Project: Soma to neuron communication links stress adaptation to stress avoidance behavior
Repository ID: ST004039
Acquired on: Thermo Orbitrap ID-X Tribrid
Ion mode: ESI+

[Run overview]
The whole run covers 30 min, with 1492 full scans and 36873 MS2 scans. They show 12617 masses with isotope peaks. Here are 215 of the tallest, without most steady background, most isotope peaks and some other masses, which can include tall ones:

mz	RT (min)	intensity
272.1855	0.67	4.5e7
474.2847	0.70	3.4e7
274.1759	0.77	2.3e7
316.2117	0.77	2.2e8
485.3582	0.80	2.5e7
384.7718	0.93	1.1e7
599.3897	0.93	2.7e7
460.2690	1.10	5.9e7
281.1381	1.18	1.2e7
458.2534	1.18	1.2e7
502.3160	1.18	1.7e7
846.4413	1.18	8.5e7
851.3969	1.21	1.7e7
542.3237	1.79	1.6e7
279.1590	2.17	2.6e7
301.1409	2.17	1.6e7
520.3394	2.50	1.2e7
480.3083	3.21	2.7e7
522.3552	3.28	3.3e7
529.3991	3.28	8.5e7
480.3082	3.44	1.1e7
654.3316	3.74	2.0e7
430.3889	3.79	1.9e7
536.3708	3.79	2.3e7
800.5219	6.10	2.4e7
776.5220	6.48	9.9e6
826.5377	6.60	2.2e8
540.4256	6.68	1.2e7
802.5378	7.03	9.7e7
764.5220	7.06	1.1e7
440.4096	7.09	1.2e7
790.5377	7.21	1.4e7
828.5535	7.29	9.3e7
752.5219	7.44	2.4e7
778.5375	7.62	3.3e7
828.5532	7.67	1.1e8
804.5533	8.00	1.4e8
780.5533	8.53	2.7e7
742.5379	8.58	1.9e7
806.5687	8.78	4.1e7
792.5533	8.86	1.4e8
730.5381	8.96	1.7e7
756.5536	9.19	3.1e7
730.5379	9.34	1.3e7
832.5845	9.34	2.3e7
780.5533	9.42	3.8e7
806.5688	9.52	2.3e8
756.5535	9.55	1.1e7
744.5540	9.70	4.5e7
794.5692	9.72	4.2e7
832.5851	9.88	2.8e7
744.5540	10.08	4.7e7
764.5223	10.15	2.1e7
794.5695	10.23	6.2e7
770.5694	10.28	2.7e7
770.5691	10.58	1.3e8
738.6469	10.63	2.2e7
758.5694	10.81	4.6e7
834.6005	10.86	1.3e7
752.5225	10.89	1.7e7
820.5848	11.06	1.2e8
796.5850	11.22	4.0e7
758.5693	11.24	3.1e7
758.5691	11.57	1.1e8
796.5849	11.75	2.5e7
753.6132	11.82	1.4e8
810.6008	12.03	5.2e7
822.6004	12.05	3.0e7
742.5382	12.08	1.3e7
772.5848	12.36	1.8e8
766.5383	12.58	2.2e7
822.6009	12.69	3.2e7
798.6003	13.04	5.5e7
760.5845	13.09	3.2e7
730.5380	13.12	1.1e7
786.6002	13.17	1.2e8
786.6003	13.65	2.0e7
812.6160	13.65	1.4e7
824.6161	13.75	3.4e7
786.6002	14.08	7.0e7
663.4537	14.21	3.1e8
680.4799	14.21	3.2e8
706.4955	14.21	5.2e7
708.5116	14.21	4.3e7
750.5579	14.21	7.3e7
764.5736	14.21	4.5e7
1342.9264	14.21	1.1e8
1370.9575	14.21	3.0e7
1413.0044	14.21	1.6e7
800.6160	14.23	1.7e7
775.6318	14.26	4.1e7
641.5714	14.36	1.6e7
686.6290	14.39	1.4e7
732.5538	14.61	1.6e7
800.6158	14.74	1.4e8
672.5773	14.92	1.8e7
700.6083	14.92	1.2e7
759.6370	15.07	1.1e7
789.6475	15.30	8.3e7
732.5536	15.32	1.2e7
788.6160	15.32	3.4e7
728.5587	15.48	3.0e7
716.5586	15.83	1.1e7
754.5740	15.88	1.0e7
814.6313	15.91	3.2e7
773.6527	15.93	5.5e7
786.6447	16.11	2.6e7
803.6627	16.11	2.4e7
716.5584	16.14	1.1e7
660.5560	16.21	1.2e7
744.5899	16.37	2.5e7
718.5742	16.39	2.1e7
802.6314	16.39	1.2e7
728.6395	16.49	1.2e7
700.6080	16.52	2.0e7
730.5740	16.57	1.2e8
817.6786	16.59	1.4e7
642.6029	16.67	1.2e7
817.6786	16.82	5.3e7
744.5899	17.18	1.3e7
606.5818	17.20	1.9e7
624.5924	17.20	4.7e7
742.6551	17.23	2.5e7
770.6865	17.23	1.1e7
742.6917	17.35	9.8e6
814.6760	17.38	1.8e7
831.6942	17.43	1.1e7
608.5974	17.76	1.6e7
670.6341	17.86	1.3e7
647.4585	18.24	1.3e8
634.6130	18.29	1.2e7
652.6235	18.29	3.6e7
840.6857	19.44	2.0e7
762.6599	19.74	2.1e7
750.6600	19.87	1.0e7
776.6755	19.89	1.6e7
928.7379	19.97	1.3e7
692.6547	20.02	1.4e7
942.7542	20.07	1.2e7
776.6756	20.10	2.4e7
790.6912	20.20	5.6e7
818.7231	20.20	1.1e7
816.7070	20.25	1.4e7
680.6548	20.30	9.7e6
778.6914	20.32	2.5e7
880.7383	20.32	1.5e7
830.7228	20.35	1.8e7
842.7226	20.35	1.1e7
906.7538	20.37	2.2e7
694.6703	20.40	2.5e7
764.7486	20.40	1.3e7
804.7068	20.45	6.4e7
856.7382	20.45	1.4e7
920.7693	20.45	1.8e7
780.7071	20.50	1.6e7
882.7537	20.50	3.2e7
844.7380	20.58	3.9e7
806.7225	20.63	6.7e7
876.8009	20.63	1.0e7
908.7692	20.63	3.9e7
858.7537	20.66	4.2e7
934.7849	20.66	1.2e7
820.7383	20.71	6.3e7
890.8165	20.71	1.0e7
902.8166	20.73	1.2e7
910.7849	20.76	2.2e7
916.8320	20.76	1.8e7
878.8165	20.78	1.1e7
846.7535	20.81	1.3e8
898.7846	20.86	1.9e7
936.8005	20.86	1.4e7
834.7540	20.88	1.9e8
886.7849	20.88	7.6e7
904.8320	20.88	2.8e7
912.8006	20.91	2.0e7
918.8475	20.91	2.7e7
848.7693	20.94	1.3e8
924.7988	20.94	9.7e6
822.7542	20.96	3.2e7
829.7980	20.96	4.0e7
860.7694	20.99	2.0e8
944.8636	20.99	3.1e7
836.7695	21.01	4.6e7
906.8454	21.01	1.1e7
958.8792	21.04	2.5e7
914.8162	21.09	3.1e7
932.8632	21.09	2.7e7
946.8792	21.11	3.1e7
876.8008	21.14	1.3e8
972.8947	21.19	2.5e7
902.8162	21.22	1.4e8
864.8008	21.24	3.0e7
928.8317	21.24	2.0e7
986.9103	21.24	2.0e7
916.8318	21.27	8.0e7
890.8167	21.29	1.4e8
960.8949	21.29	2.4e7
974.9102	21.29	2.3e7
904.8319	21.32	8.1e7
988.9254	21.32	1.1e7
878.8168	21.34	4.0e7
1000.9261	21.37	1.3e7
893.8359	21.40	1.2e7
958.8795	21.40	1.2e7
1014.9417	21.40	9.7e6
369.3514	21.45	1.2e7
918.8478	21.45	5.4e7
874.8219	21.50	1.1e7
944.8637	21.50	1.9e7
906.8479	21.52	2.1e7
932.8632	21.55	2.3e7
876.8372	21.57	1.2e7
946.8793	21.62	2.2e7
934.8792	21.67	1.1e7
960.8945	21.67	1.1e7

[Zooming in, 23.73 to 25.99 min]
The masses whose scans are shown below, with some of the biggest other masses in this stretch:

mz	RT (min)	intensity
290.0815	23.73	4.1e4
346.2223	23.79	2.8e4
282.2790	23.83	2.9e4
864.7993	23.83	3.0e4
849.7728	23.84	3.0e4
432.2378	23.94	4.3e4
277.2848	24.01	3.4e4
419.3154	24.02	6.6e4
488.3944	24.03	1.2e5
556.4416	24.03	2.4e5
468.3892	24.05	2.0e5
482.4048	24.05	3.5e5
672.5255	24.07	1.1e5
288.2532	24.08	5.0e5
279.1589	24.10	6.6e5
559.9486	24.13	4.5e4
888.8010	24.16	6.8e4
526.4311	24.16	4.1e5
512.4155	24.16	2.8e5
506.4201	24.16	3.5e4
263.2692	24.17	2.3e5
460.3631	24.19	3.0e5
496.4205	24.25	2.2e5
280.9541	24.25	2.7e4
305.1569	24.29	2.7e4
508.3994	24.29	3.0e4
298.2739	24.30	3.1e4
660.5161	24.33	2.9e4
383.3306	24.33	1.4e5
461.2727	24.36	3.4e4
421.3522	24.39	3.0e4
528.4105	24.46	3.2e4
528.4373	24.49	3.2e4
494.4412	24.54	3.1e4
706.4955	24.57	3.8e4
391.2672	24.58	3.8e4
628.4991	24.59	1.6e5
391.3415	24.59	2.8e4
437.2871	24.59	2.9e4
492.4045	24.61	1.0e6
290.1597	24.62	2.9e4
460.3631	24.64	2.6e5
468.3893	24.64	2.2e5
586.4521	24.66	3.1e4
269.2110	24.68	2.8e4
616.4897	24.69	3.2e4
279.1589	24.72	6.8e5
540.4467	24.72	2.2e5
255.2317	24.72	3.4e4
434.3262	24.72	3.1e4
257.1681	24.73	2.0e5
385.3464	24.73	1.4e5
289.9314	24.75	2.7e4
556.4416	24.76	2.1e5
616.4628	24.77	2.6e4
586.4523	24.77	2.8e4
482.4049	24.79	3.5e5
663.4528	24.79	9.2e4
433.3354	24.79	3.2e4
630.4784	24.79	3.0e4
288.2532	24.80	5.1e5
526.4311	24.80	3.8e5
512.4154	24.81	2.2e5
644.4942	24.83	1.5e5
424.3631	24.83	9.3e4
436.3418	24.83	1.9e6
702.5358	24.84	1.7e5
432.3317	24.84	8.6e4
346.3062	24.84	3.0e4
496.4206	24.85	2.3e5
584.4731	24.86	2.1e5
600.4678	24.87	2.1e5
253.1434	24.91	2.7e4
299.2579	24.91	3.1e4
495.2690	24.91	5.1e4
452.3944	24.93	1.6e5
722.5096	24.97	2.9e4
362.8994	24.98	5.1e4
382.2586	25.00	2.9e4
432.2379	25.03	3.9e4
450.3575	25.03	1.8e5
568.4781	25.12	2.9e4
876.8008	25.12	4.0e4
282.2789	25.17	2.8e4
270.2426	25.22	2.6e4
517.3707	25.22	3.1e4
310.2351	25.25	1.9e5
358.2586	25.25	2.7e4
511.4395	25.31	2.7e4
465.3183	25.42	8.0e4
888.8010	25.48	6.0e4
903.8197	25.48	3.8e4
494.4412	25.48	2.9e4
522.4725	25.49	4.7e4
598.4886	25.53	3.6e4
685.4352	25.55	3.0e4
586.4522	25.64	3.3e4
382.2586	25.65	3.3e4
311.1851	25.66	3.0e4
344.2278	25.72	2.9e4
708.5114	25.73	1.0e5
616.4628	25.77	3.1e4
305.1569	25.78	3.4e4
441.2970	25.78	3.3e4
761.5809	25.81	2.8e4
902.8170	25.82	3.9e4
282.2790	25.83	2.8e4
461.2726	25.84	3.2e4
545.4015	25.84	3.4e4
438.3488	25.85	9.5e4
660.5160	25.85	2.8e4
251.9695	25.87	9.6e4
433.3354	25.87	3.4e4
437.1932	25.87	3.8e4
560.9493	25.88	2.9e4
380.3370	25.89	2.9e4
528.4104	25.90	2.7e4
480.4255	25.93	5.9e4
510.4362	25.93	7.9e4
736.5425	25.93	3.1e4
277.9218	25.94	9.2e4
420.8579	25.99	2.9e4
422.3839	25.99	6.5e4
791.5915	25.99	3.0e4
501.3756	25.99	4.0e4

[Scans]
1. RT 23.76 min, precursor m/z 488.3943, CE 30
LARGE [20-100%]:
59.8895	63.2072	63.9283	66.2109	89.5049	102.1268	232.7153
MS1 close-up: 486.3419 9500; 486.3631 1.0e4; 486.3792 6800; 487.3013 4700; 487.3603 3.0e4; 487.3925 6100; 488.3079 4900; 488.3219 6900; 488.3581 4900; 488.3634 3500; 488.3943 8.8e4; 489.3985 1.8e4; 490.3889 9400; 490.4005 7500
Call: Tentative composition C27H54NO6+. Some main peaks are unassigned, so the spectrum may be mixed.

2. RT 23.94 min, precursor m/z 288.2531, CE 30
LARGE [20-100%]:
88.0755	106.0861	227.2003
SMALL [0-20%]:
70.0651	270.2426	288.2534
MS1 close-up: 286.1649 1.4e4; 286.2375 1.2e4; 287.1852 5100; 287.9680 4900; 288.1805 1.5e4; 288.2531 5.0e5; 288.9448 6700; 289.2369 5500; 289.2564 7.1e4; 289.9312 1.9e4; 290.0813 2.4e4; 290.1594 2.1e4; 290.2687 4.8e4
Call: Losses: H2O (water) to 270.2426. [M+H]+ of Lauryl diethanolamide (C16H33NO3); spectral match. CCCCCCCCCCCC(=O)N(CCO)CCO The spectrum does not place double bonds or branches.

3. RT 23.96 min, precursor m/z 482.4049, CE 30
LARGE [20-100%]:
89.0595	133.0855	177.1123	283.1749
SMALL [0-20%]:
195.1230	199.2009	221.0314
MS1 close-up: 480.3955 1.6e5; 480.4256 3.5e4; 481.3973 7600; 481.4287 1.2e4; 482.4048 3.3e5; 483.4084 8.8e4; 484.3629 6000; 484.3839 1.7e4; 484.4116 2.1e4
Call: Ion C25H56NO7+, likely [M+NH4]+ of C25H52O7; structure open. Class: Organooxygen compounds.
Candidates for C25H52O7 [M+NH4]+, with the chance of each: CCCCCCCCCCCCCOCCOCCOCCOCCOCCOCCO (0.28); CCCCCCCCCCCC(C)OCCOCCOCCOCCOCCOCCO (in silico) (0.06); not listed (0.66)

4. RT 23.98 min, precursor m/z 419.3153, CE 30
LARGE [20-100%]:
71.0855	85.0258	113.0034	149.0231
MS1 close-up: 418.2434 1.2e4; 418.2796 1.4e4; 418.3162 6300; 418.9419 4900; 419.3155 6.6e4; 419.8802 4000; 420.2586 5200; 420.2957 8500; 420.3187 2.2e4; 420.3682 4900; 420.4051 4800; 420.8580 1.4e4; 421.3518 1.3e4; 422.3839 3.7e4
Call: Composition C26H43O4+; not identified further.

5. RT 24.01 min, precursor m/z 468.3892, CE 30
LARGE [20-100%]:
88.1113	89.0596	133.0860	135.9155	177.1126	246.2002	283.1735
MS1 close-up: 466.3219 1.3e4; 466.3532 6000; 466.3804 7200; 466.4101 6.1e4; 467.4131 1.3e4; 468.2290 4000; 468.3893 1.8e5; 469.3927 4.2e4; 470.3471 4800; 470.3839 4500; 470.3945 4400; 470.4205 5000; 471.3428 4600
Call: Composition C24H54NO7+; not identified further. Class: Organooxygen compounds.

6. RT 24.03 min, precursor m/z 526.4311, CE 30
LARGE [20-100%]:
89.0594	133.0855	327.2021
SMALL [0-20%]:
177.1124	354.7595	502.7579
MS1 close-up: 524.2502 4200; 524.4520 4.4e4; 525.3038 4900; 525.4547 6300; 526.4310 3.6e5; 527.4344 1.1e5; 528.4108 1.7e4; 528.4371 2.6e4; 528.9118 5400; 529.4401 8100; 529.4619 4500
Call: Ion C27H60NO8+, likely [M+NH4]+ of C27H56O8; structure open.
Candidates for C27H56O8 [M+NH4]+, with the chance of each: CCCCCCCCCCCCCOCCOCCOCCOCCOCCOCCOCCO (0.19); CCCCCCCCCCCC(C)OCCOCCOCCOCCOCCOCCOCCO (in silico) (0.10); not listed (0.71)

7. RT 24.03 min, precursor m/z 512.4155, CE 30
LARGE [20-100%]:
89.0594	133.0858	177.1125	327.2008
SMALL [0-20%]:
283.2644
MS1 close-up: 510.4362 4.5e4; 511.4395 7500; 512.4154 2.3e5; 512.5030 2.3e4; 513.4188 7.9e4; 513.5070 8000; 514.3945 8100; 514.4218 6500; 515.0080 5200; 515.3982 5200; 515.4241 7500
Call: Ion C26H58NO8+, likely [M+NH4]+ of C26H54O8; structure open.

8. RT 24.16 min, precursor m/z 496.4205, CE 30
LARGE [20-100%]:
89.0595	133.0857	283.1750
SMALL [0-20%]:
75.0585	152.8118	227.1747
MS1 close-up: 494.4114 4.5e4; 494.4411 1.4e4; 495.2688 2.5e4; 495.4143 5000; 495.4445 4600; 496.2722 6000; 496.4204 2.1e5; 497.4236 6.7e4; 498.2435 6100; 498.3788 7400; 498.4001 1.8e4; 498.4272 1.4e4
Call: Ion C26H58NO7+, likely [M+NH4]+ of C26H54O7; structure open.

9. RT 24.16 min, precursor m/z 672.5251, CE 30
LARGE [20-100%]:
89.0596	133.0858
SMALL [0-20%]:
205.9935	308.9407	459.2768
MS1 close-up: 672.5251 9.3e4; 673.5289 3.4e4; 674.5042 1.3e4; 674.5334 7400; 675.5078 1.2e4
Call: Fragment formulas: 133.0858 C6H13O3+, 89.0596 C4H9O2+. Ion C34H74NO11+, likely [M+NH4]+ of C34H70O11; structure open.

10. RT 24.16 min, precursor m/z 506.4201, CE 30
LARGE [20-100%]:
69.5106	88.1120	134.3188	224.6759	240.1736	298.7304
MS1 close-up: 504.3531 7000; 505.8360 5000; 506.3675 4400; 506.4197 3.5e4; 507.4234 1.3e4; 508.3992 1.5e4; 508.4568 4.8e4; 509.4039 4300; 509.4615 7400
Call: Fragment formulas: 240.1736 C17H22N+, 88.1120 C5H14N+. Tentative composition C31H56NO4+. Some main peaks are unassigned, so the spectrum may be mixed.

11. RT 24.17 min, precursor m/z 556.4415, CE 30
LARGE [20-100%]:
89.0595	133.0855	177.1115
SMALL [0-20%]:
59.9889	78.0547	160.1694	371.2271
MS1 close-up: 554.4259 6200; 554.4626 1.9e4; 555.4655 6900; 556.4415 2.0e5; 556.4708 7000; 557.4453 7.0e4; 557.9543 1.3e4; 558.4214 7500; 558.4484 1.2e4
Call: [M+NH4]+ of C28H58O9; probably Octaethylene glycol monododecyl ether, CCCCCCCCCCCCOCCOCCOCCOCCOCCOCCOCCOCCO or a near isomer.

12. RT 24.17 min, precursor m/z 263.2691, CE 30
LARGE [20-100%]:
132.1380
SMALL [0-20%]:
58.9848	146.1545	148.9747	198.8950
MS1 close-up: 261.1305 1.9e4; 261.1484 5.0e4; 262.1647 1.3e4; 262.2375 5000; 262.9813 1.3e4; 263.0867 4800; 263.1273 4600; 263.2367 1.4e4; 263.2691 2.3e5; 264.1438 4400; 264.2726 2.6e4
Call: Tentative composition C14H35N2O2+. This scan alone may not settle the call.

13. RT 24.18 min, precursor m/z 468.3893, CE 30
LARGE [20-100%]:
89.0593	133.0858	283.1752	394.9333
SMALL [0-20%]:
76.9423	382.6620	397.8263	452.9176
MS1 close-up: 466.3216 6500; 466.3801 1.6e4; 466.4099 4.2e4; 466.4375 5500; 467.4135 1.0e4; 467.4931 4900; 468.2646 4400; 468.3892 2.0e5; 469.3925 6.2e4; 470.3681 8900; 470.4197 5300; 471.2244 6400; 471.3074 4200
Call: Ion C24H54NO7+, likely [M+NH4]+ of C24H50O7; structure open.
Candidates for C24H50O7 [M+NH4]+, with the chance of each: Hexaethylene glycol monododecyl ether, CCCCCCCCCCCCOCCOCCOCCOCCOCCOCCO (0.14); CCCCCCCCCCC(C)OCCOCCOCCOCCOCCOCCO (in silico) (0.10); CC(C)CC(C)CC(CC(C)C)OCCOCCOCCOCCOCCOCCO (0.05); not listed (0.71)

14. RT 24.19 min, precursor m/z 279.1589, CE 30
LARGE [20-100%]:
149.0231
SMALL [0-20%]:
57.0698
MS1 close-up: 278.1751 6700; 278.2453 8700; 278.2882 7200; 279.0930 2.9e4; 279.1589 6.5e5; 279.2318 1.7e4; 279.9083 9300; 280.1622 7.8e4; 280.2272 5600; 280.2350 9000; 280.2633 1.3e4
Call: Tentatively MEHP, CCCCC(CC)COC(=O)c1ccccc1C(=O)O (C16H22O4, [M+H]+).
Candidates for C16H22O4 [M+H]+, with the chance of each: MEHP, CCCCC(CC)COC(=O)c1ccccc1C(=O)O (0.66); Octyl hydrogen phthalate, CCCCCCCCOC(=O)c1ccccc1C(=O)O (0.04); not listed (0.30)

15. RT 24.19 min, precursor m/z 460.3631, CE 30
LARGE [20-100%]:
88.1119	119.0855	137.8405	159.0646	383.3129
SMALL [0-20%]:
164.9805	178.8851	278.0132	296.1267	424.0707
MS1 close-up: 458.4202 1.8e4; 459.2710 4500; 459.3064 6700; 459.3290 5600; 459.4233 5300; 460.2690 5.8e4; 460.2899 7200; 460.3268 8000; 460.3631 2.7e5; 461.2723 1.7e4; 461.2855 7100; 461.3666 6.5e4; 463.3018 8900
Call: Composition C25H50NO6+; not identified further. This scan alone may not settle the call.

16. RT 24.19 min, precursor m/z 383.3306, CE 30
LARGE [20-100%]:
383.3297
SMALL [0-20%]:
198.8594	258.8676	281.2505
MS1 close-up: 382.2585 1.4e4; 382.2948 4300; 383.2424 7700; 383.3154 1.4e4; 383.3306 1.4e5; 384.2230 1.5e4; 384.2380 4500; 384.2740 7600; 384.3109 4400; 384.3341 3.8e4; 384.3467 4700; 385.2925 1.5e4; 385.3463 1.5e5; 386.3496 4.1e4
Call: Tentative composition C27H43O+. This scan alone may not settle the call.

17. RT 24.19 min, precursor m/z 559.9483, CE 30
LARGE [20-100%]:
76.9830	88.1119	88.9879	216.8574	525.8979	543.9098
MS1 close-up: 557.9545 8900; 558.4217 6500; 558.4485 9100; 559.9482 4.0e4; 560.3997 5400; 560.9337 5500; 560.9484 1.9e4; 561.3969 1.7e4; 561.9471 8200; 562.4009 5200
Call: Likely inorganic or metal-containing ion.

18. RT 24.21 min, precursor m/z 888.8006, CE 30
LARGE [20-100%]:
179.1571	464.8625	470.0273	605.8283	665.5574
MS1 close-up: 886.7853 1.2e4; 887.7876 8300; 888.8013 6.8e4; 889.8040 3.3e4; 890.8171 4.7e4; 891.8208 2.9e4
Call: Tentative composition C56H106NO6+. Some main peaks are unassigned, so the spectrum may be mixed.

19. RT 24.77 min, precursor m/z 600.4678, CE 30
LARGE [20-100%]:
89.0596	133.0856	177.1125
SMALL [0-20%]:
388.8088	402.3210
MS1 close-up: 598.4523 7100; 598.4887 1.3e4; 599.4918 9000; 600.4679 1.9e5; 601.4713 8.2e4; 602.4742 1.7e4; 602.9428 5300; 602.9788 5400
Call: [M+NH4]+ of C30H62O10; probably Polidocanol, CCCCCCCCCCCCOCCOCCOCCOCCOCCOCCOCCOCCOCCO or a near isomer.

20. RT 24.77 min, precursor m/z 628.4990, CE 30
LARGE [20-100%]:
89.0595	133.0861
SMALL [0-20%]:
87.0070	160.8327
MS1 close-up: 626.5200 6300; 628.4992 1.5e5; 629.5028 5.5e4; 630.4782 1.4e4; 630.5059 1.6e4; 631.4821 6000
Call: [M+NH4]+ of C32H66O10; a weak lead is CCCCCCCCCCCCCCOCCOCCOCCOCCOCCOCCOCCOCCOCCO or something close to it.
Candidates for C32H66O10 [M+NH4]+, with the chance of each: CCCCCCCCCCCCCCOCCOCCOCCOCCOCCOCCOCCOCCOCCO (0.37); CCCCCCCCOCCOCCOCCOCCOCCOCCOCCOCCOCCOCCCCCC (0.07); CCCCCCCOCCOCCOCCOCCOCCOCCOCCOCCOCCOCCCCCCC (0.06); not listed (0.50)

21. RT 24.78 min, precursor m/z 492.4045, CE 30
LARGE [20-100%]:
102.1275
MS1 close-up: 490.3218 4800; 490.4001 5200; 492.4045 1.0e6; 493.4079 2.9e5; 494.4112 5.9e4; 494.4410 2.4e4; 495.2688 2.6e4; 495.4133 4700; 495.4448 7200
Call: Tentative composition C30H54NO4+.

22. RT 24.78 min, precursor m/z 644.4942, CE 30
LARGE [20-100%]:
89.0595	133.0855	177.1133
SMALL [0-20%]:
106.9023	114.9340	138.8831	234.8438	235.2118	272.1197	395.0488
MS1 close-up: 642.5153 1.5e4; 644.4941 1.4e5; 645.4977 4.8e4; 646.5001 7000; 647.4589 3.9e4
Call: Ion C32H70NO11+, likely [M+NH4]+ of C32H66O11; structure open. This scan alone may not settle the call.
Candidates for C32H66O11 [M+NH4]+, with the chance of each: CCCCCCCCCCCCOCCOCCOCCOCCOCCOCCOCCOCCOCCOCCO (0.42); CCCCCCOCCOCCOCCOCCOCCOCCOCCOCCOCCOCCOCCCCCC (0.08); not listed (0.50)

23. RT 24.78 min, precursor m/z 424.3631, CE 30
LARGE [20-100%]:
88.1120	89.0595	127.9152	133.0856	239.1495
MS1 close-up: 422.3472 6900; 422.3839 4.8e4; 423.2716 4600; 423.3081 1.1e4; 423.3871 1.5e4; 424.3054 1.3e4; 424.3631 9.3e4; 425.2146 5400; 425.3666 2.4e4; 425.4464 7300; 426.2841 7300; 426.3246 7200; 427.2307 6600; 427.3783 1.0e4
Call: Composition C22H50NO6+; not identified further.

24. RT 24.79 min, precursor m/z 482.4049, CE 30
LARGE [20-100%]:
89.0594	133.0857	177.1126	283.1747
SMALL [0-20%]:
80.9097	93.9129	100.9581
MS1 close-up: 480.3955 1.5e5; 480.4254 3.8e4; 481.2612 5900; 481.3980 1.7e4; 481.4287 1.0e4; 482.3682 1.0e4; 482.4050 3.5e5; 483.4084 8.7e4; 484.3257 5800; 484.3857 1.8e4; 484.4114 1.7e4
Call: Ion C25H56NO7+, likely [M+NH4]+ of C25H52O7; structure open. Class: Organooxygen compounds.
Candidates for C25H52O7 [M+NH4]+, with the chance of each: CCCCCCCCCCCCCOCCOCCOCCOCCOCCOCCO (0.28); CCCCCCCCCCCC(C)OCCOCCOCCOCCOCCOCCO (in silico) (0.06); not listed (0.66)

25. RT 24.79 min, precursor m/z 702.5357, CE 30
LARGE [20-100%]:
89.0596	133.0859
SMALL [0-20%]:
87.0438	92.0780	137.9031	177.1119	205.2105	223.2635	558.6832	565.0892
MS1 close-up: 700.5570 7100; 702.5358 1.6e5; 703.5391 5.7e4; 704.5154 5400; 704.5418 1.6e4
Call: Ion C35H76NO12+, likely [M+NH4]+ of C35H72O12; structure open. Class: Organooxygen compounds.
Candidates for C35H72O12 [M+NH4]+, with the chance of each: CCCCCCCCCCCCCOCCOCCOCCOCCOCCOCCOCCOCCOCCOCCOCCO (0.49); CC(C)CCCCCCCCCCOCCOCCOCCOCCOCCOCCOCCOCCOCCOCCOCCO (0.03); not listed (0.48)

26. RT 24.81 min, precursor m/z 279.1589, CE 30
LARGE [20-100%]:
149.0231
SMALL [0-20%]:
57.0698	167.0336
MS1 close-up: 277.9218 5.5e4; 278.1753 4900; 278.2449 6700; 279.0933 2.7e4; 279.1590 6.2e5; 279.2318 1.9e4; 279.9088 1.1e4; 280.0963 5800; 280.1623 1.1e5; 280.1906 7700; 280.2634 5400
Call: Tentatively MEHP, CCCCC(CC)COC(=O)c1ccccc1C(=O)O (C16H22O4, [M+H]+).
Candidates for C16H22O4 [M+H]+, with the chance of each: MEHP, CCCCC(CC)COC(=O)c1ccccc1C(=O)O (0.66); Octyl hydrogen phthalate, CCCCCCCCOC(=O)c1ccccc1C(=O)O (0.04); not listed (0.30)

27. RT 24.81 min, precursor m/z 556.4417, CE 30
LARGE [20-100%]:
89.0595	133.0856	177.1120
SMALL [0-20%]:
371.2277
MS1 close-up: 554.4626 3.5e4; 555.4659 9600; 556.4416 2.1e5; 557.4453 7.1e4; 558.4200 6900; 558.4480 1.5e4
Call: [M+NH4]+ of C28H58O9; probably Octaethylene glycol monododecyl ether, CCCCCCCCCCCCOCCOCCOCCOCCOCCOCCOCCOCCO or a near isomer. Class: Organooxygen compounds.

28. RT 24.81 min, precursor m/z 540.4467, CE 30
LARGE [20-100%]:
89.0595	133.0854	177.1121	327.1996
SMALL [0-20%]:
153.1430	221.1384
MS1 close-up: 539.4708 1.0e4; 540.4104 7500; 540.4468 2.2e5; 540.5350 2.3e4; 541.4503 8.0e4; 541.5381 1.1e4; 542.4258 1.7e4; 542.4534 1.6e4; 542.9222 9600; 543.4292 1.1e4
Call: [M+NH4]+ of C28H58O8; a weak lead is CCCCCCCCCCCCCCOCCOCCOCCOCCOCCOCCOCCO or something close to it.

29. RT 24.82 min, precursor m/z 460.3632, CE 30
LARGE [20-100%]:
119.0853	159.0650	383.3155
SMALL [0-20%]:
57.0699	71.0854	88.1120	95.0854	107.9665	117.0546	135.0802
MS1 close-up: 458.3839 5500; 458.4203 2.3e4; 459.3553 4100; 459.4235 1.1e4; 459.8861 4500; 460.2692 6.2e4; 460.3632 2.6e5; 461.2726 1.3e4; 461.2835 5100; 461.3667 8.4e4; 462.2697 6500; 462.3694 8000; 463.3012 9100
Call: Peaks explained: 383.3155 C23H43O4+, 159.0650 C7H11O4+, 135.0802 C9H11O+, 119.0853 C9H11+. Tentative composition C25H50NO6+.

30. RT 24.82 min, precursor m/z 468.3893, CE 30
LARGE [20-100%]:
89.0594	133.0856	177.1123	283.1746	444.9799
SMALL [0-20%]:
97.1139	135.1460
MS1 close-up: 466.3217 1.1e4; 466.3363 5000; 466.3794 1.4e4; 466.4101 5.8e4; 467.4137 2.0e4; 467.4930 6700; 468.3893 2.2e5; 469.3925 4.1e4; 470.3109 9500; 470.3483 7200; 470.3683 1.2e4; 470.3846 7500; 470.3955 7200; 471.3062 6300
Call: Ion C24H54NO7+, likely [M+NH4]+ of C24H50O7; structure open. Class: Organooxygen compounds.
Candidates for C24H50O7 [M+NH4]+, with the chance of each: Hexaethylene glycol monododecyl ether, CCCCCCCCCCCCOCCOCCOCCOCCOCCOCCO (0.15); CCCCCCCCCCC(C)OCCOCCOCCOCCOCCOCCO (in silico) (0.05); CCCCCCCC(CCCC)OCCOCCOCCOCCOCCOCCO (0.04); not listed (0.76)

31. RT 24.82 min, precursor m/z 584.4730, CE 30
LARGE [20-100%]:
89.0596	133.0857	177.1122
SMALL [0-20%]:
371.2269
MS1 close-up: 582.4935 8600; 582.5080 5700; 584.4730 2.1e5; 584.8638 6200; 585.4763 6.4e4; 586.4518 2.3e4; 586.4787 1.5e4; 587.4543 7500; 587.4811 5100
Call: Fragment formulas: 177.1122 C8H17O4+, 133.0857 C6H13O3+, 89.0596 C4H9O2+. [M+NH4]+ of C30H62O9; a weak lead is CCCCCCCCCCCCCCOCCOCCOCCOCCOCCOCCOCCOCCO or something close to it.

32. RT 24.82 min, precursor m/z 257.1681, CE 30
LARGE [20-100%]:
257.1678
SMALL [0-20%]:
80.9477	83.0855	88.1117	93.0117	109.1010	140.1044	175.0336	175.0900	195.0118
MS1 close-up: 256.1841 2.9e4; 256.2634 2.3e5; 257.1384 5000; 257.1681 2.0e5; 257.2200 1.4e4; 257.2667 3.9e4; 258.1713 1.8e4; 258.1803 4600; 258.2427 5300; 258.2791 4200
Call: Ion C13H25N2OS+, likely [M+H]+ of C13H24N2OS; structure open.

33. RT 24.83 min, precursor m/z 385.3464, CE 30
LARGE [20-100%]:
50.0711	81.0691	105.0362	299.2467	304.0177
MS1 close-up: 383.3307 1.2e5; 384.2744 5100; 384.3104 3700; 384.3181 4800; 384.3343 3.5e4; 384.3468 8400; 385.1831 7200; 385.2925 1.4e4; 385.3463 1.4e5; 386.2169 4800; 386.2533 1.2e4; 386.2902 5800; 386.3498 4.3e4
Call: Tentative composition C27H45O+. Some main peaks are unassigned, so the spectrum may be mixed.

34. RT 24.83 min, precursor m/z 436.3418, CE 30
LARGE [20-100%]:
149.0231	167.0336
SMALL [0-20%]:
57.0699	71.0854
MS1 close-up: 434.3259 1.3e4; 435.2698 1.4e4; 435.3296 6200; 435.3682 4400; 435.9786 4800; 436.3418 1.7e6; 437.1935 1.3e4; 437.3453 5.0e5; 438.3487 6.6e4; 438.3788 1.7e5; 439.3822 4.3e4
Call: Fragment formulas: 167.0336 C8H7O4+, 149.0231 C8H5O3+, 71.0854 C5H11+, 57.0699 C4H9+. Ion C26H46NO4+, likely [M+NH4]+ of C26H42O4; structure open.
Candidates for C26H42O4 [M+NH4]+, with the chance of each: Dinonyl phthalate, CCCCCCCCCOC(=O)c1ccccc1C(=O)OCCCCCCCCC (0.11); Octyl decyl phthalate, CCCCCCCCCCOC(=O)c1ccccc1C(=O)OCCCCCCCC (0.05); 1-O-heptyl 2-O-undecyl benzene-1,2-dicarboxylate, CCCCCCCCCCCOC(=O)c1ccccc1C(=O)OCCCCCCC (0.04); bis(2-ethylheptyl) benzene-1,2-dicarboxylate, CCCCCC(CC)COC(=O)c1ccccc1C(=O)OCC(CC)CCCCC (0.03); not listed (0.77)

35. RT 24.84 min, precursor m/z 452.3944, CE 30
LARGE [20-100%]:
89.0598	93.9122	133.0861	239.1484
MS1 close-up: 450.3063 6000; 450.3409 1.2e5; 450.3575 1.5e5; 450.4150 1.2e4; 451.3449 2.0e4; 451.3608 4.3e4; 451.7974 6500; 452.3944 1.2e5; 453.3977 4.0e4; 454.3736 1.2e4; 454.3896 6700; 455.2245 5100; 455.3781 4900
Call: [M+NH4]+ of C24H50O6; a weak lead is CCCCCCCCCCCCCCOCCOCCOCCOCCOCCO or something close to it.
Candidates for C24H50O6 [M+NH4]+, with the chance of each: CCCCCCCCCCCCCCOCCOCCOCCOCCOCCO (0.39); not listed (0.61)

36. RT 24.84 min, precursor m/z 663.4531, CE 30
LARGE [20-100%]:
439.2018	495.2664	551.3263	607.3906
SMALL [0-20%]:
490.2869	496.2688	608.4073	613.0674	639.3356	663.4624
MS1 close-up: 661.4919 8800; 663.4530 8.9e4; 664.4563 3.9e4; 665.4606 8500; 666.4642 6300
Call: Precursor loses C4H8 to 607.3906. Likely Tris(2,4-di-tert-butylphenyl)phosphate, CC(C)(C)c1ccc(OP(=O)(Oc2ccc(C(C)(C)C)cc2C(C)(C)C)Oc2ccc(C(C)(C)C)cc2C(C)(C)C)c(C(C)(C)C)c1 (C42H63O4P, [M+H]+).
Candidates for C42H63O4P [M+H]+, with the chance of each: Tris(2,4-di-tert-butylphenyl)phosphate, CC(C)(C)c1ccc(OP(=O)(Oc2ccc(C(C)(C)C)cc2C(C)(C)C)Oc2ccc(C(C)(C)C)cc2C(C)(C)C)c(C(C)(C)C)c1 (0.80); not listed (0.20)

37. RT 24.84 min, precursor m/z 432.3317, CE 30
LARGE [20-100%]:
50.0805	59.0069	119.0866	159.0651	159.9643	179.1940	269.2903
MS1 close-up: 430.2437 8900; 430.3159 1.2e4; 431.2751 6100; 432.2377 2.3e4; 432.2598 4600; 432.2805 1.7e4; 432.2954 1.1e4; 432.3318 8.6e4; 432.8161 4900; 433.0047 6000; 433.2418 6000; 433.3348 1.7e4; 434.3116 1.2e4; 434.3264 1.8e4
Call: Tentative composition C23H46NO6+. This scan alone may not settle the call.

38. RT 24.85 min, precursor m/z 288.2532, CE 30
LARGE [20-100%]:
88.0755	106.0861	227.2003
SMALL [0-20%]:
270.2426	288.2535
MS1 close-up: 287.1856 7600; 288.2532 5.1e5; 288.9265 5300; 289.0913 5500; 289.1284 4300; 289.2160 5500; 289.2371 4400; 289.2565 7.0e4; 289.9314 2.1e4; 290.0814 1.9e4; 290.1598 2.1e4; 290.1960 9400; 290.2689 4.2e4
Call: [M+H]+ of Lauryl diethanolamide (C16H33NO3); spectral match. CCCCCCCCCCCC(=O)N(CCO)CCO Branching and double-bond position are not determined by this spectrum.

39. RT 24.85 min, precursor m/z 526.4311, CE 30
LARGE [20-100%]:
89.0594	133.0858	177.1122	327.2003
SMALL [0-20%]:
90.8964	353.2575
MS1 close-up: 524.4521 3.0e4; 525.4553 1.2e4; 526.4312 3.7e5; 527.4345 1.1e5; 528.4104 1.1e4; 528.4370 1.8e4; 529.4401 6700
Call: Ion C27H60NO8+, likely [M+NH4]+ of C27H56O8; structure open.
Candidates for C27H56O8 [M+NH4]+, with the chance of each: CCCCCCCCCCCCCOCCOCCOCCOCCOCCOCCOCCO (0.19); CCCCCCCCCCCC(C)OCCOCCOCCOCCOCCOCCOCCO (in silico) (0.10); not listed (0.71)

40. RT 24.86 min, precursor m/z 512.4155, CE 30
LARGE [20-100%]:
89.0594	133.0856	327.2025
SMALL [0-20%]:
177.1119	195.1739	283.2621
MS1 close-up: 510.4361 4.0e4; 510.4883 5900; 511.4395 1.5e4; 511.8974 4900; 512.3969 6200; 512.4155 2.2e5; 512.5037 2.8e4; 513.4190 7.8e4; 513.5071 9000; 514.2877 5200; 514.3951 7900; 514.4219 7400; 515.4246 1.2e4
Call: Fragments: 133.0856 C6H13O3+, 89.0594 C4H9O2+. Ion C26H58NO8+, likely [M+NH4]+ of C26H54O8; structure open. Class: Organooxygen compounds.

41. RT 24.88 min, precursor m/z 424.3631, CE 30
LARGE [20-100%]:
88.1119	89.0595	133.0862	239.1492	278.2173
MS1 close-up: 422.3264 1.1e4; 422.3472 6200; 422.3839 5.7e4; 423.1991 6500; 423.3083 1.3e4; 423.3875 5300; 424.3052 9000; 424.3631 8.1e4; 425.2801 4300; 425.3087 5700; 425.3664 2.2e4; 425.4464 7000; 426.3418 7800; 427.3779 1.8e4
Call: Composition C22H50NO6+; not identified further.

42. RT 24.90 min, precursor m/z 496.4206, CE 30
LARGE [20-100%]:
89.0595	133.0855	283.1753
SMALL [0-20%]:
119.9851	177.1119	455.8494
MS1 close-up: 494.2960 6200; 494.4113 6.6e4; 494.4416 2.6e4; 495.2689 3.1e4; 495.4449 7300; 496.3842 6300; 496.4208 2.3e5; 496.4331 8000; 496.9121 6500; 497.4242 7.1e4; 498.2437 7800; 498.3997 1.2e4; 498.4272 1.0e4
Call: Ion C26H58NO7+, likely [M+NH4]+ of C26H54O7; structure open.

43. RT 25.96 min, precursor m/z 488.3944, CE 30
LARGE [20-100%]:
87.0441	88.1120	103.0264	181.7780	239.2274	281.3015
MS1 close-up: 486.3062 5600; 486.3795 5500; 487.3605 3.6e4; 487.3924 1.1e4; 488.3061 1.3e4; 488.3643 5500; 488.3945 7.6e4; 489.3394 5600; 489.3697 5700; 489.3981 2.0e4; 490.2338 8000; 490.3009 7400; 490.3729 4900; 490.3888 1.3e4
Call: Fragment formulas: 88.1120 C5H14N+, 87.0441 C4H7O2+. Tentative composition C27H54NO6+.

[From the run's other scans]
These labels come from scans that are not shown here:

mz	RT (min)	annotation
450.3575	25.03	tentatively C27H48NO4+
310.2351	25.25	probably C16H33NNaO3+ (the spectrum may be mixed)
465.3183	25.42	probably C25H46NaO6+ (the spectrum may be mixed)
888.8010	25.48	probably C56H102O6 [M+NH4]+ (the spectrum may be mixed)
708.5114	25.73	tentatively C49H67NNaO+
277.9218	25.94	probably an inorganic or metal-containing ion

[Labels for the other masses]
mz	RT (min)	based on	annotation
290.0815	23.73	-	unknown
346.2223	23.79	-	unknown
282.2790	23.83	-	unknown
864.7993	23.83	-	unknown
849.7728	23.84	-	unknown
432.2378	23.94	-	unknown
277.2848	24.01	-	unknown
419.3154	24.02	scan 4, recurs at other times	C26H43O4+ (perhaps background, or a peak's tail)
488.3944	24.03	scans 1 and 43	tentatively C27H54NO6+ (the spectrum may be mixed)
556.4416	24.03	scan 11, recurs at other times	likely Octaethylene glycol monododecyl ether or an isomer, C28H58O9 [M+NH4]+, usually a lab contaminant (perhaps background, or a peak's tail)
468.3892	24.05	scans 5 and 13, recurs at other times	probably C24H50O7 [M+NH4]+ (perhaps background, or a peak's tail)
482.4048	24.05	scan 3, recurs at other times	probably C25H52O7 [M+NH4]+ (perhaps background, or a peak's tail)
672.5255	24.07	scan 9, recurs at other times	probably C34H70O11 [M+NH4]+ (perhaps background, or a peak's tail)
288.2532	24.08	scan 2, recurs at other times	putatively Lauryl diethanolamide or an isomer, C16H33NO3 [M+H]+, usually a lab contaminant (perhaps background, or a peak's tail)
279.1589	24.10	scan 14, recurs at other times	tentatively MEHP, C16H22O4 [M+H]+, usually a lab contaminant (perhaps background, or a peak's tail)
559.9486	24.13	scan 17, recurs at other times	probably an inorganic or metal-containing ion (perhaps background, or a peak's tail)
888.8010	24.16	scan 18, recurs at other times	tentatively C56H106NO6+ (the spectrum may be mixed) (perhaps background, or a peak's tail)
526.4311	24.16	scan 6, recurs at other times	probably C27H56O8 [M+NH4]+ (perhaps background, or a peak's tail)
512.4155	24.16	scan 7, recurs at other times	probably C26H54O8 [M+NH4]+ (perhaps background, or a peak's tail)
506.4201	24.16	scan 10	tentatively C31H56NO4+ (the spectrum may be mixed)
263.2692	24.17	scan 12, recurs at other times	tentatively C14H35N2O2+ (perhaps background, or a peak's tail)
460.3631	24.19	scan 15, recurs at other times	probably C25H50NO6+ (perhaps background, or a peak's tail)
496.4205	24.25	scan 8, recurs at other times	probably C26H54O7 [M+NH4]+ (perhaps background, or a peak's tail)
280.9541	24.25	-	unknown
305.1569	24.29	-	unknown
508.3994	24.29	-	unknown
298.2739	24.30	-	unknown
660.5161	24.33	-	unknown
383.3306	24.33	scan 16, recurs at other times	tentatively C27H43O+ (perhaps background, or a peak's tail)
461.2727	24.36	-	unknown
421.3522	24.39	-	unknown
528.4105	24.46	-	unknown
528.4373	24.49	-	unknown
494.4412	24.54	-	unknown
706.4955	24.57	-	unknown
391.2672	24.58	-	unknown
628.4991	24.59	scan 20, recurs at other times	tentatively CCCCCCCCCCCCCCOCCOCCOCCOCCOCCOCCOCCOCCOCCO or an isomer, C32H66O10 [M+NH4]+, usually a lab contaminant (perhaps background, or a peak's tail)
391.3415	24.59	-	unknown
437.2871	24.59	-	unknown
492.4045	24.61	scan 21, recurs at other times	tentatively C30H54NO4+ (perhaps background, or a peak's tail)
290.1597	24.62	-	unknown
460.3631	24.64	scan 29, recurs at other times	tentatively C25H50NO6+ (perhaps background, or a peak's tail)
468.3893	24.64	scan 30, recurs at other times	probably C24H50O7 [M+NH4]+ (perhaps background, or a peak's tail)
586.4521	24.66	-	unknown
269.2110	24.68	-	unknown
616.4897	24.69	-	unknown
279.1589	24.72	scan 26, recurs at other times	tentatively MEHP, C16H22O4 [M+H]+, usually a lab contaminant (perhaps background, or a peak's tail)
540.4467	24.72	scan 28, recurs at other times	tentatively CCCCCCCCCCCCCCOCCOCCOCCOCCOCCOCCOCCO or an isomer, C28H58O8 [M+NH4]+, usually a lab contaminant (perhaps background, or a peak's tail)
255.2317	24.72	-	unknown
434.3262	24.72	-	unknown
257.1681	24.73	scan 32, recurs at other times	probably C13H24N2OS [M+H]+ (perhaps background, or a peak's tail)
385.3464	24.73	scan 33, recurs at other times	tentatively C27H45O+ (the spectrum may be mixed) (perhaps background, or a peak's tail)
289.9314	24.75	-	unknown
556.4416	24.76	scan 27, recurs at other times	likely Octaethylene glycol monododecyl ether or an isomer, C28H58O9 [M+NH4]+, usually a lab contaminant (perhaps background, or a peak's tail)
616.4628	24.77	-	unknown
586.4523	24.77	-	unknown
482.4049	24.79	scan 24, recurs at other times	probably C25H52O7 [M+NH4]+ (perhaps background, or a peak's tail)
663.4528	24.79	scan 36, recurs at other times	likely Tris(2,4-di-tert-butylphenyl)phosphate, C42H63O4P [M+H]+, usually a lab contaminant (perhaps background, or a peak's tail)
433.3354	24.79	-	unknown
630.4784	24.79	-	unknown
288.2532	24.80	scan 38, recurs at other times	putatively Lauryl diethanolamide or an isomer, C16H33NO3 [M+H]+, usually a lab contaminant (perhaps background, or a peak's tail)
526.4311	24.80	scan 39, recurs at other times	probably C27H56O8 [M+NH4]+ (perhaps background, or a peak's tail)
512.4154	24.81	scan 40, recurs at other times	probably C26H54O8 [M+NH4]+ (perhaps background, or a peak's tail)
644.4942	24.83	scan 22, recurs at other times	probably C32H66O11 [M+NH4]+ (perhaps background, or a peak's tail)
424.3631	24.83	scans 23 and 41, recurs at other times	C22H50NO6+ (perhaps background, or a peak's tail)
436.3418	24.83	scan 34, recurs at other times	probably C26H42O4 [M+NH4]+ (perhaps background, or a peak's tail)
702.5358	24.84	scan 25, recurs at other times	probably C35H72O12 [M+NH4]+ (perhaps background, or a peak's tail)
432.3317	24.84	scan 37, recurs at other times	tentatively C23H46NO6+ (perhaps background, or a peak's tail)
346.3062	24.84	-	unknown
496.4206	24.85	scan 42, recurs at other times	probably C26H54O7 [M+NH4]+ (perhaps background, or a peak's tail)
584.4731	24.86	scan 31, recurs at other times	tentatively CCCCCCCCCCCCCCOCCOCCOCCOCCOCCOCCOCCOCCO or an isomer, C30H62O9 [M+NH4]+, usually a lab contaminant (perhaps background, or a peak's tail)
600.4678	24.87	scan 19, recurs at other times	likely Polidocanol or an isomer, C30H62O10 [M+NH4]+, usually a lab contaminant (perhaps background, or a peak's tail)
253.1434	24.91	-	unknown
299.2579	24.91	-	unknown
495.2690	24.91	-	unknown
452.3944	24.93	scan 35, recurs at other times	tentatively CCCCCCCCCCCCCCOCCOCCOCCOCCOCCO or an isomer, C24H50O6 [M+NH4]+, usually a lab contaminant (perhaps background, or a peak's tail)
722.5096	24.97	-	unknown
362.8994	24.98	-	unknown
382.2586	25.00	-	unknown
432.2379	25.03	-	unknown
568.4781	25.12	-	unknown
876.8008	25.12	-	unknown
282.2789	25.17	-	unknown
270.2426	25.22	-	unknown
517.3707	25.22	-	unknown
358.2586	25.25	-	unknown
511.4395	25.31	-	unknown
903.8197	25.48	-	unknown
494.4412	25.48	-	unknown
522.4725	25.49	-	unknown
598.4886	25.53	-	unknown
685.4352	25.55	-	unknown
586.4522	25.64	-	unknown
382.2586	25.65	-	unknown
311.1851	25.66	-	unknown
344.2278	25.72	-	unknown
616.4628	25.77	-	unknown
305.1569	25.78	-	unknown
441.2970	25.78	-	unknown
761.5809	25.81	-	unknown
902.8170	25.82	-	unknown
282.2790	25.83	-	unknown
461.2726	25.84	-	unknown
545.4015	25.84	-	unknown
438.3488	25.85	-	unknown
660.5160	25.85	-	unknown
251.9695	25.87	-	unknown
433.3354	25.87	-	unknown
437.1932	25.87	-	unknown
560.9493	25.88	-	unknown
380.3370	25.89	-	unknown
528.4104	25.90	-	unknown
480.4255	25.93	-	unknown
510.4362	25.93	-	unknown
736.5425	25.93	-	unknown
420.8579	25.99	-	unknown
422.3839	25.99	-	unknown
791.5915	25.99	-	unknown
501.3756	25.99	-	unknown